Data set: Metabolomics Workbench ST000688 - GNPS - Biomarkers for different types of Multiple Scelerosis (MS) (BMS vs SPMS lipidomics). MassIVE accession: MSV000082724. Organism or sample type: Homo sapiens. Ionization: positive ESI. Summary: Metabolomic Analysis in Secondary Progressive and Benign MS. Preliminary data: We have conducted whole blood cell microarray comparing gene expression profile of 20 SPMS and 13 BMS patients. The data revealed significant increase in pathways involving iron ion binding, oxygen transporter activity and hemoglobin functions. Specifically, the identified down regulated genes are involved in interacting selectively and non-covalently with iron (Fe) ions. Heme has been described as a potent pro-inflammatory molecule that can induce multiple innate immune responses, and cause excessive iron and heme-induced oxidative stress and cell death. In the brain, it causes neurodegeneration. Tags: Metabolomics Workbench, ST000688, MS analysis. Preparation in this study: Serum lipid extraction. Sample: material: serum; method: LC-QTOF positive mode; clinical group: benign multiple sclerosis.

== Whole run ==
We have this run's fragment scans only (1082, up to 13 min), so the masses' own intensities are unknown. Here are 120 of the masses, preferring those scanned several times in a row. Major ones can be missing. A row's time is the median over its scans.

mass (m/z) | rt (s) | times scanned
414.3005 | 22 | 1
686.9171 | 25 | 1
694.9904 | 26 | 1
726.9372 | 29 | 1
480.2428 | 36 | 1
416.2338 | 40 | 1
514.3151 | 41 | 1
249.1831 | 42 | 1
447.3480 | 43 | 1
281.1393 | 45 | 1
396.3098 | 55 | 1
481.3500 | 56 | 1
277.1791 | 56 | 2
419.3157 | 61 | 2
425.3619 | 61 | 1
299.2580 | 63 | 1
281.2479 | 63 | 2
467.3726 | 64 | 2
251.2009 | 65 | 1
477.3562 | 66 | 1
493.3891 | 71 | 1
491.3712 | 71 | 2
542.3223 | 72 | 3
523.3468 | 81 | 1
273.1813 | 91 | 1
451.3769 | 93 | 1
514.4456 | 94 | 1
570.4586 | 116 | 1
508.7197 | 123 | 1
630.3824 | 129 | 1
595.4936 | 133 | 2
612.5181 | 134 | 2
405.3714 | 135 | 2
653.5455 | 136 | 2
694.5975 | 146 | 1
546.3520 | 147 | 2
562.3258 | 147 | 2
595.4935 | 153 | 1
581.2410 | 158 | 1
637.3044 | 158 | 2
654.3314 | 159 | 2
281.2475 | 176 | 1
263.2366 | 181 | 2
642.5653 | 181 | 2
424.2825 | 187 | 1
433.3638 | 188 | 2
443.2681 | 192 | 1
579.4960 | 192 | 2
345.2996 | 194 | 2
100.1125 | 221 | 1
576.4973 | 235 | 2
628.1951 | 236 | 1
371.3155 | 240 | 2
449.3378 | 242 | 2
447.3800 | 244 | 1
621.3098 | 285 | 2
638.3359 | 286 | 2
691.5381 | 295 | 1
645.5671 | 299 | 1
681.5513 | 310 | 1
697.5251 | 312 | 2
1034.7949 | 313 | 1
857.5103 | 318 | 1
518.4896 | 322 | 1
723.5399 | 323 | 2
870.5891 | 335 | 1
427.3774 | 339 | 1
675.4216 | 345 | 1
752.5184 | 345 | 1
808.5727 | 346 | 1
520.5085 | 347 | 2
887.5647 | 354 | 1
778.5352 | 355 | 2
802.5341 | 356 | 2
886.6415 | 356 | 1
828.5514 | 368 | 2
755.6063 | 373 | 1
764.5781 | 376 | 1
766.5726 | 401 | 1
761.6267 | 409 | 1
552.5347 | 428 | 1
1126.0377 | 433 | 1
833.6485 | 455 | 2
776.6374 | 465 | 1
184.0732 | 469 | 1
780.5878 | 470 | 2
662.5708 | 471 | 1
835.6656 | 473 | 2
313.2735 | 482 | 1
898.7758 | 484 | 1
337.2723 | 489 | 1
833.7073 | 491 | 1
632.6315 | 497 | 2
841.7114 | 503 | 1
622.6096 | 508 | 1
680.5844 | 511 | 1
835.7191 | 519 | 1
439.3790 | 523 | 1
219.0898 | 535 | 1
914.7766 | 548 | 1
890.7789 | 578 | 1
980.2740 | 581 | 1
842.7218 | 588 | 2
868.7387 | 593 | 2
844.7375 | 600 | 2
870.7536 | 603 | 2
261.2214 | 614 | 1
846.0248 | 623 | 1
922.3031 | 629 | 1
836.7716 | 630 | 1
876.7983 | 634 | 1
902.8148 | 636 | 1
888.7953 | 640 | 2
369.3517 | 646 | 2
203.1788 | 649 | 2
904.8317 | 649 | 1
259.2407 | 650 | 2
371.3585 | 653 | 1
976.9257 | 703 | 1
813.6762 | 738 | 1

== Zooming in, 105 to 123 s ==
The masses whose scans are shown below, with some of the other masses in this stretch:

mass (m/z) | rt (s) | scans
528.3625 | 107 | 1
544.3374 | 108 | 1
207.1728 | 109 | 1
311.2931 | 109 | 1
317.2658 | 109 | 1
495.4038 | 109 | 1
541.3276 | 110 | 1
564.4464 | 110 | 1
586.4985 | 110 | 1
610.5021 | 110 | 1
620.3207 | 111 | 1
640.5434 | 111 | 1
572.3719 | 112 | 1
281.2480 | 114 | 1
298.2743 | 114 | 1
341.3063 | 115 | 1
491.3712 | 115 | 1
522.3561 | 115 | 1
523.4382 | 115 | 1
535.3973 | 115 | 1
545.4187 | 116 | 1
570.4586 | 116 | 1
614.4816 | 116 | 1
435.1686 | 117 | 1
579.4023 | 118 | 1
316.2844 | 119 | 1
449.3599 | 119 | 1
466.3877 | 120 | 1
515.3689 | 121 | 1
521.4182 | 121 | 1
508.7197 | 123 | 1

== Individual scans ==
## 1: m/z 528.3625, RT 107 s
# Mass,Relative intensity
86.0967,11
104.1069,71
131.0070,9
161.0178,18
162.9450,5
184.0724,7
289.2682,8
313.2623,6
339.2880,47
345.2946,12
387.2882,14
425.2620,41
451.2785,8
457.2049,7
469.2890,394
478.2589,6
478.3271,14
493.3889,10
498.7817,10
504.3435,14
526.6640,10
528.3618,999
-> Precursor loses C3H9N to 469.2890. Low-mass fragments fit 104.1069 C5H14NO+. Formula: undetermined. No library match.

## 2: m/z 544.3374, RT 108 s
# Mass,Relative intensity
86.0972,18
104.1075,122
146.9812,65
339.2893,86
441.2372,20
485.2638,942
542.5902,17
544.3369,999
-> Likely the lipid LPC 20:4 (C28H50NO7P, [M+H]+). Estimated probability 0.87.
Annotated peaks: 104.1075 = C5H14NO+; 339.2893 = C21H39O3+; 485.2638 = C25H42O7P+ (C3H9N lost); 544.3369 = C28H51NO7P+ precursor

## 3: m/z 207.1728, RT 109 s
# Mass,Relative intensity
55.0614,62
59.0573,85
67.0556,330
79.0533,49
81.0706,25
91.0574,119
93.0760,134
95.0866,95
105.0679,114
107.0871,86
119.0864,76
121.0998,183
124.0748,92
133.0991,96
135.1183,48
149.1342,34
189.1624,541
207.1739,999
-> Best ion formula, uncertain: C14H23O+. The call may need more than this one scan.

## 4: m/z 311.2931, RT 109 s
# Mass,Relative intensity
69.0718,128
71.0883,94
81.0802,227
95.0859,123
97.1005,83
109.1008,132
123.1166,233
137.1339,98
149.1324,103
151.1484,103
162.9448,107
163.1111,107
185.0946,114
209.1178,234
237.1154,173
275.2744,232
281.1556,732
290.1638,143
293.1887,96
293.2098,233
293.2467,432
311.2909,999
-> Low-mass fragments fit 151.1484 C11H19+, 123.1166 C9H15+, 109.1008 C8H13+, 97.1005 C7H13+, 95.0859 C7H11+. Formula: undetermined. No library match.

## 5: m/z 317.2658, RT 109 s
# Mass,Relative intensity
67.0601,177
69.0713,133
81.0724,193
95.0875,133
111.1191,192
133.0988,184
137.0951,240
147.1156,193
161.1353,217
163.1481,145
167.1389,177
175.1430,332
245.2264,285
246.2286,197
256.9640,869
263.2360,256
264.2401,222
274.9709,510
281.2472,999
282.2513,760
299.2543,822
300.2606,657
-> Precursor loses H2O to 299.2543. Formula: undetermined. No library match.

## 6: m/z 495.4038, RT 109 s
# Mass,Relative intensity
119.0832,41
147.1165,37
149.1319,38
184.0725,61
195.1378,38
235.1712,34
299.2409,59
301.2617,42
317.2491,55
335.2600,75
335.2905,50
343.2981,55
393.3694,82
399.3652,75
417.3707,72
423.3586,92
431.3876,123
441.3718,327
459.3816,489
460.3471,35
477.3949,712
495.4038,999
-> C30H55O5+; most likely C30H54O5 as [M+H]+. No structure assigned. Estimated probability 0.81.
Annotated peaks: 147.1165 = C11H15+; 149.1319 = C11H17+; 195.1378 = C12H19O2+; 335.2600 = C21H35O3+; 393.3694 = C26H49O2+; 417.3707 = C28H49O2+ (C2H6O3 lost); 423.3586 = C30H47O+; 431.3876 = C29H51O2+ (CH2O2 + H2O lost); 441.3718 = C30H49O2+ (3 H2O lost); 459.3816 = C30H51O3+ (2 H2O lost); 477.3949 = C30H53O4+ (H2O lost); 495.4038 = C30H55O5+ precursor

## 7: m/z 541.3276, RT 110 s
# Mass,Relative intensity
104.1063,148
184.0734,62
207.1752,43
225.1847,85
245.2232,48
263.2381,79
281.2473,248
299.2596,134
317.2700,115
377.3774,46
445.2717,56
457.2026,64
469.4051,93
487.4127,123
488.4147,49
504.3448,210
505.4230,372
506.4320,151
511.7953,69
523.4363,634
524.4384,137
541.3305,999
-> Low-mass fragments fit 104.1063 C5H14NO+. Formula: undetermined. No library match.

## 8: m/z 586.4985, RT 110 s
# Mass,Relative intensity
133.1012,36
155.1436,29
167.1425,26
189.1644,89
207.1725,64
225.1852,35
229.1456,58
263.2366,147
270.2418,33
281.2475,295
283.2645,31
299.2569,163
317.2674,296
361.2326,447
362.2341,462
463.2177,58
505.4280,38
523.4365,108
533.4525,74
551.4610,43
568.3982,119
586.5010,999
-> Low-mass fragments fit 155.1436 C10H19O+, 133.1012 C10H13+. Formula: undetermined. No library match.

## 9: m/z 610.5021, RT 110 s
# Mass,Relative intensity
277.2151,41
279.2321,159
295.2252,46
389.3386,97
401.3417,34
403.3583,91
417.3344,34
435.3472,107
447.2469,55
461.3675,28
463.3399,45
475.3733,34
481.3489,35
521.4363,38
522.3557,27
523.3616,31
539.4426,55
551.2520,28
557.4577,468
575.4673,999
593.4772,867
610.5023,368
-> C36H68NO6+; most likely C36H64O6 as [M+NH4]+. No structure assigned. Estimated probability 0.97.
Annotated peaks: 277.2151 = C18H29O2+; 279.2321 = C18H31O2+; 295.2252 = C18H31O3+; 389.3386 = C26H45O2+; 403.3583 = C27H47O2+; 435.3472 = C27H47O4+; 539.4426 = C36H59O3+; 557.4577 = C36H61O4+ (2 H2O + NH3 lost); 575.4673 = C36H63O5+ (H2O + NH3 lost); 593.4772 = C36H65O6+ (NH3 lost); 610.5023 = C36H68NO6+ precursor

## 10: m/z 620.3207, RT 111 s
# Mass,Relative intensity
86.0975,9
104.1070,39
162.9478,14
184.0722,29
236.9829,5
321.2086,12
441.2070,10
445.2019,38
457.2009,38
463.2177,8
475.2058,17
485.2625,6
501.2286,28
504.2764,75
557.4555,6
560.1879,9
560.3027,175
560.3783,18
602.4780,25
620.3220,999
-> Precursor loses C2H4O2 to 560.3027. Low-mass fragments fit 104.1070 C5H14NO+, 86.0975 C5H12N+. Formula: undetermined. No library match.

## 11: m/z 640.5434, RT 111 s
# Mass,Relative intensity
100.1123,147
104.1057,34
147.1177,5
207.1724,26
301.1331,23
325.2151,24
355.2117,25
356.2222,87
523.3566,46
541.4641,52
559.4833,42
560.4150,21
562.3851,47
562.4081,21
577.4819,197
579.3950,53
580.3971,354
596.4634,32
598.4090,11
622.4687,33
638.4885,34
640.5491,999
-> Low-mass fragments fit 104.1057 C5H14NO+, 100.1123 C6H14N+. Formula: undetermined. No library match.

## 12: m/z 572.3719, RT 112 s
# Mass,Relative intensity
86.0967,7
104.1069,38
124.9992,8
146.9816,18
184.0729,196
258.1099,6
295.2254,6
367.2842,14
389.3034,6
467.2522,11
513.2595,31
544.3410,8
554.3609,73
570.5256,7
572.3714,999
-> A weak lead: LPC 22:4, C30H54NO7P, [M+H]+. Estimated probability 0.50.
Annotated peaks: 104.1069 = C5H14NO+; 124.9992 = C2H6O4P+; 184.0729 = C5H15NO4P+; 367.2842 = C22H39O4+; 544.3410 = C28H51NO7P+ (C2H4 lost); 554.3609 = C30H53NO6P+ (H2O lost); 572.3714 = C30H55NO7P+ precursor

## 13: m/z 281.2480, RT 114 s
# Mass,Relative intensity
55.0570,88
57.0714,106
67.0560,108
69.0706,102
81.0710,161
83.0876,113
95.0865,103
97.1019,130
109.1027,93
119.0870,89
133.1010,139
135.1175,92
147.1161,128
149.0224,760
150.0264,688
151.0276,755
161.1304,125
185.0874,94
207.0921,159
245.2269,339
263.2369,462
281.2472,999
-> Best ion formula, uncertain: C18H33O2+. Another ion of the same compound would help confirm this. Some main peaks are unassigned, so the spectrum may be mixed.

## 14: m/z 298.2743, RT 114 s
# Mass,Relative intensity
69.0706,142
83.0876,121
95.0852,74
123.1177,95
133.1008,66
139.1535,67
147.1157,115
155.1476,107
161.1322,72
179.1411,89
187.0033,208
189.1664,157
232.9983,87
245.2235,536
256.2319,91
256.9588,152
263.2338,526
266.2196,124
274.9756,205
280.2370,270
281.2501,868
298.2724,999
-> Best ion formula, uncertain: C18H36NO2+. A better scan would help confirm this.

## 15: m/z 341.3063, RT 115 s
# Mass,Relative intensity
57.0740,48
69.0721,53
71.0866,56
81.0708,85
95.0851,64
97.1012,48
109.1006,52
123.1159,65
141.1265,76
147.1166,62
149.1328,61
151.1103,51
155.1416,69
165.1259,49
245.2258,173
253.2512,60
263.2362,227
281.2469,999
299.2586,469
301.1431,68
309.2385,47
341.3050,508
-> Best ion formula, uncertain: C21H41O3+. Estimated probability 0.75. Likely class: Fatty Acyls. Possibly formed in the source.
Annotated peaks: 71.0866 = C5H11+; 81.0708 = C6H9+; 95.0851 = C7H11+; 97.1012 = C7H13+; 109.1006 = C8H13+; 123.1159 = C9H15+; 141.1265 = C9H17O+; 147.1166 = C11H15+; 149.1328 = C11H17+; 245.2258 = C18H29+; 253.2512 = C17H33O+ (C4H8O2 lost); 263.2362 = C18H31O+; 281.2469 = C18H33O2+ (C3H8O lost); 299.2586 = C18H35O3+ (C3H6 lost); 341.3050 = C21H41O3+ precursor

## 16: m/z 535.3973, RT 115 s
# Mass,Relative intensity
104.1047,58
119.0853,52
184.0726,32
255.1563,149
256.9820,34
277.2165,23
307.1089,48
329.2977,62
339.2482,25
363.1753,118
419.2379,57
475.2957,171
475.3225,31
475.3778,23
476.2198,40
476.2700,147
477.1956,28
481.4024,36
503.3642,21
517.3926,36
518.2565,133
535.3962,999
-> Precursor loses C2H4O2 to 475.3778. Low-mass fragments fit 119.0853 C9H11+. Formula: undetermined. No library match.

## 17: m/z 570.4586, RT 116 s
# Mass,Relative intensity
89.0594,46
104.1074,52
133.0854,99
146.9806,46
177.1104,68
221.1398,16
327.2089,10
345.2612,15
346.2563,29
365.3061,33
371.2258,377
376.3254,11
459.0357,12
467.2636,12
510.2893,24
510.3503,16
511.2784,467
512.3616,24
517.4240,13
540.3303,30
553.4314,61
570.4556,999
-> C29H64NO9+; most likely C29H60O9 as [M+NH4]+. No structure assigned. A better scan would help confirm this. Estimated probability 0.72.
Ranked candidates for C29H60O9 [M+NH4]+: CCCCCCCCCCCC(C)OCCOCCOCCOCCOCCOCCOCCOCCO (13%); CCCCCCCCCCCCCOCCOCCOCCOCCOCCOCCOCCOCCO (10%); CC(C)CCCCCCCCCCOCCOCCOCCOCCOCCOCCOCCOCCO (3%); not listed (74%)
Annotated peaks: 89.0594 = C4H9O2+; 133.0854 = C6H13O3+; 371.2258 = C16H35O9+; 553.4314 = C29H61O9+ (NH3 lost); 570.4556 = C29H64NO9+ precursor

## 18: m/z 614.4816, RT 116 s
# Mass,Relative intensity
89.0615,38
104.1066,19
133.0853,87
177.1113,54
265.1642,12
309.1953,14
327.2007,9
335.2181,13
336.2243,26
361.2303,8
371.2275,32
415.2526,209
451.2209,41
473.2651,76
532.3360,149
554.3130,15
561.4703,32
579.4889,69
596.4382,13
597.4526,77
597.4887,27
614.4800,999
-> C31H68NO10+; most likely C31H64O10 as [M+NH4]+. No structure assigned. Estimated probability 0.83.
Ranked candidates for C31H64O10 [M+NH4]+: CCCCCCCCCCCCCOCCOCCOCCOCCOCCOCCOCCOCCOCCO (17%); CC(C)CCCCCCCCCCOCCOCCOCCOCCOCCOCCOCCOCCOCCO (7%); CCCCCCCCCCCC(C)OCCOCCOCCOCCOCCOCCOCCOCCOCCO (in silico) (6%); not listed (70%)
Annotated peaks: 133.0853 = C6H13O3+; 177.1113 = C8H17O4+; 265.1642 = C12H25O6+; 327.2007 = C14H31O8+; 371.2275 = C16H35O9+; 415.2526 = C18H39O10+; 597.4526 = C31H65O10+ (NH3 lost); 614.4800 = C31H68NO10+ precursor

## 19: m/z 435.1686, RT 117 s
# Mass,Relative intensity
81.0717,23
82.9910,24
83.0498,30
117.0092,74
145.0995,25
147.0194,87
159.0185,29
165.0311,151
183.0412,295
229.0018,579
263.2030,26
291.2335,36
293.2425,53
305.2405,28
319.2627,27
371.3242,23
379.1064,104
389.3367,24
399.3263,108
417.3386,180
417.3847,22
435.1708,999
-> C19H33O7P2+; most likely C19H32O7P2 as [M+H]+. No structure assigned. Estimated probability 0.75.
Ranked candidates for C19H32O7P2 [M+H]+: CC(C)(C)c1ccc(OP2OCC(CO)(COP(O)O)CO2)c(C(C)(C)C)c1 (in silico) (17%); not listed (83%)
Annotated peaks: 83.0498 = C5H7O+; 147.0194 = C5H8O3P+; 165.0311 = C5H10O4P+; 229.0018 = C5H11O6P2+; 379.1064 = C15H25O7P2+ (C4H8 lost); 435.1708 = C19H33O7P2+ precursor

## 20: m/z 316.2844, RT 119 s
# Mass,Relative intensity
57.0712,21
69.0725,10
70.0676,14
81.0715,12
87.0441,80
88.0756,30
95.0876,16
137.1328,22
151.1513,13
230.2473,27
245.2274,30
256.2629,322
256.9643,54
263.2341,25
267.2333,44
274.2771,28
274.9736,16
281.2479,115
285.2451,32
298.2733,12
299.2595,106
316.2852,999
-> The ion is C18H38NO3+. Estimated probability 1.00.
Annotated peaks: 87.0441 = C4H7O2+; 88.0756 = C4H10NO+; 137.1328 = C10H17+; 230.2473 = C14H32NO+ (C4H6O2 lost); 245.2274 = C18H29+; 256.2629 = C16H34NO+ (C2H4O2 lost); 267.2333 = C17H31O2+; 281.2479 = C18H33O2+ (H2O + NH3 lost); 299.2595 = C18H35O3+ (NH3 lost); 316.2852 = C18H38NO3+ precursor

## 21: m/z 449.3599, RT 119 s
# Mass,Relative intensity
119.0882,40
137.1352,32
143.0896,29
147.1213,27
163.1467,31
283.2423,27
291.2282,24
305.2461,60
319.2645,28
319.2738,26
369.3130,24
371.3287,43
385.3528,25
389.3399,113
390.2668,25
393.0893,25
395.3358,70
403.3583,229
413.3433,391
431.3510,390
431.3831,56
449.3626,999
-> The ion is C28H49O4+. A better scan would help confirm this. Estimated probability 0.97.
Ranked candidates for C28H48O4 [M+H]+: Typhasterol, CC(C)C(C)C(O)C(O)C(C)C1CCC2C3CC(=O)C4CC(O)CCC4(C)C3CCC12C (11%); C=C(CCC(C)C1CCC2C3CC(O)C4(O)CC(O)CCC4(CO)C3CCC12C)C(C)C (7%); CC(C)CCCC(C)C1CCC2C(CC(=O)O)C(C3(C)CCC(O)CC3=O)CCC2(C)C1 (6%); not listed (76%)
Annotated peaks: 305.2461 = C20H33O2+; 319.2645 = C21H35O2+; 369.3130 = C26H41O+; 371.3287 = C26H43O+ (C2H6O3 lost); 389.3399 = C26H45O2+ (C2H4O2 lost); 403.3583 = C27H47O2+ (CH2O2 lost); 413.3433 = C28H45O2+ (2 H2O lost); 431.3510 = C28H47O3+ (H2O lost); 449.3626 = C28H49O4+ precursor

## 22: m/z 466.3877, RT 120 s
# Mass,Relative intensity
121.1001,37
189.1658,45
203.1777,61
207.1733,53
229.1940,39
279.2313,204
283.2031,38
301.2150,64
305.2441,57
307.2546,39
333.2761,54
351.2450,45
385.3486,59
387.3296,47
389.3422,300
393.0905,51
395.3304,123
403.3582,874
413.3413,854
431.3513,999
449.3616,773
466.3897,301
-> The ion is C28H52NO4+. Estimated probability 1.00.
Annotated peaks: 203.1777 = C15H23+; 207.1733 = C14H23O+; 279.2313 = C18H31O2+; 333.2761 = C22H37O2+; 385.3486 = C27H45O+; 389.3422 = C26H45O2+ (C2H7NO2 lost); 395.3304 = C28H43O+; 403.3582 = C27H47O2+ (CH5NO2 lost); 413.3413 = C28H45O2+ (2 H2O + NH3 lost); 431.3513 = C28H47O3+ (H2O + NH3 lost); 449.3616 = C28H49O4+ (NH3 lost); 466.3897 = C28H52NO4+ precursor

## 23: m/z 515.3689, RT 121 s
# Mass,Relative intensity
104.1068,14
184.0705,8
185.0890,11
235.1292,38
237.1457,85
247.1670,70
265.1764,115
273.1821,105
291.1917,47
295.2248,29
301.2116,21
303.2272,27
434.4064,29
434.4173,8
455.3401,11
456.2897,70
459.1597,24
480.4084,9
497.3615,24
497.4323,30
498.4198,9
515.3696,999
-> Low-mass fragments fit 104.1068 C5H14NO+. Formula: undetermined. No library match.

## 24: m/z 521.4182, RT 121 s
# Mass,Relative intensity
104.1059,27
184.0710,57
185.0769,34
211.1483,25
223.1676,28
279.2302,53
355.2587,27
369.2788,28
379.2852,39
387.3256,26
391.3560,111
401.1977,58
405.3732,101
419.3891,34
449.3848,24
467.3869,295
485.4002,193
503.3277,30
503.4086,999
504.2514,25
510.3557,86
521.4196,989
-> C32H57O5+; most likely C32H56O5 as [M+H]+. No structure assigned. Estimated probability 0.76. Likely class: Steroids and steroid derivatives.
Ranked candidates for C32H56O5 [M+H]+: CCCCCCCCOC(=O)CCC(C)C1CCC2C3C(O)CC4CC(O)CCC4(C)C3CC(O)C12C (34%); CC(C)CCCCCOC(=O)CCC(C)C1CCC2C3C(O)CC4CC(O)CCC4(C)C3CC(O)C12C (29%); not listed (37%)
Annotated peaks: 279.2302 = C18H31O2+; 391.3560 = C26H47O2+; 405.3732 = C27H49O2+; 467.3869 = C32H51O2+ (3 H2O lost); 485.4002 = C32H53O3+ (2 H2O lost); 503.4086 = C32H55O4+ (H2O lost); 521.4196 = C32H57O5+ precursor

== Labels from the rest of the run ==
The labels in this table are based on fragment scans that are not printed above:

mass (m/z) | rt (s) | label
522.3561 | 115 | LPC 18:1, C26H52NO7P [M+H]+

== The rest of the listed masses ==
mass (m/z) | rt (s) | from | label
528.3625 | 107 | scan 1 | unlabelled
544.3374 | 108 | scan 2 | likely LPC 20:4, C28H50NO7P [M+H]+
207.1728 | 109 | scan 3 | tentatively C14H23O+
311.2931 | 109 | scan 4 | unlabelled
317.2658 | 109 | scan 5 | unlabelled
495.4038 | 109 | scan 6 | probably C30H54O5 [M+H]+
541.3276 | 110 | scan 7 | unlabelled
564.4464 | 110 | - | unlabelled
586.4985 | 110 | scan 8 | unlabelled
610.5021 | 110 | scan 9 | probably C36H64O6 [M+NH4]+
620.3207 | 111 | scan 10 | unlabelled
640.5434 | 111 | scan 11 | unlabelled
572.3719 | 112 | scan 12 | tentatively LPC 22:4, C30H54NO7P [M+H]+
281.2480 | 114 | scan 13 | tentatively C18H33O2+ (the spectrum may be mixed)
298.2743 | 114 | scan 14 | tentatively C18H36NO2+
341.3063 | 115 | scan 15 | tentatively C21H41O3+
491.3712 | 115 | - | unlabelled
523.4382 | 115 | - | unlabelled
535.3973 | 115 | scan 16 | unlabelled
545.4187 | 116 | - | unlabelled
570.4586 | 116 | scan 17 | probably C29H60O9 [M+NH4]+
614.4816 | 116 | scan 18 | probably C31H64O10 [M+NH4]+
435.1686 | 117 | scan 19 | probably C19H32O7P2 [M+H]+
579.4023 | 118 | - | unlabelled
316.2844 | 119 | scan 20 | C18H38NO3+
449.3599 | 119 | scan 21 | probably C28H49O4+
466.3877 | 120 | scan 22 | C28H52NO4+
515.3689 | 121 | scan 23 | unlabelled
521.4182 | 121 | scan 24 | probably C32H56O5 [M+H]+
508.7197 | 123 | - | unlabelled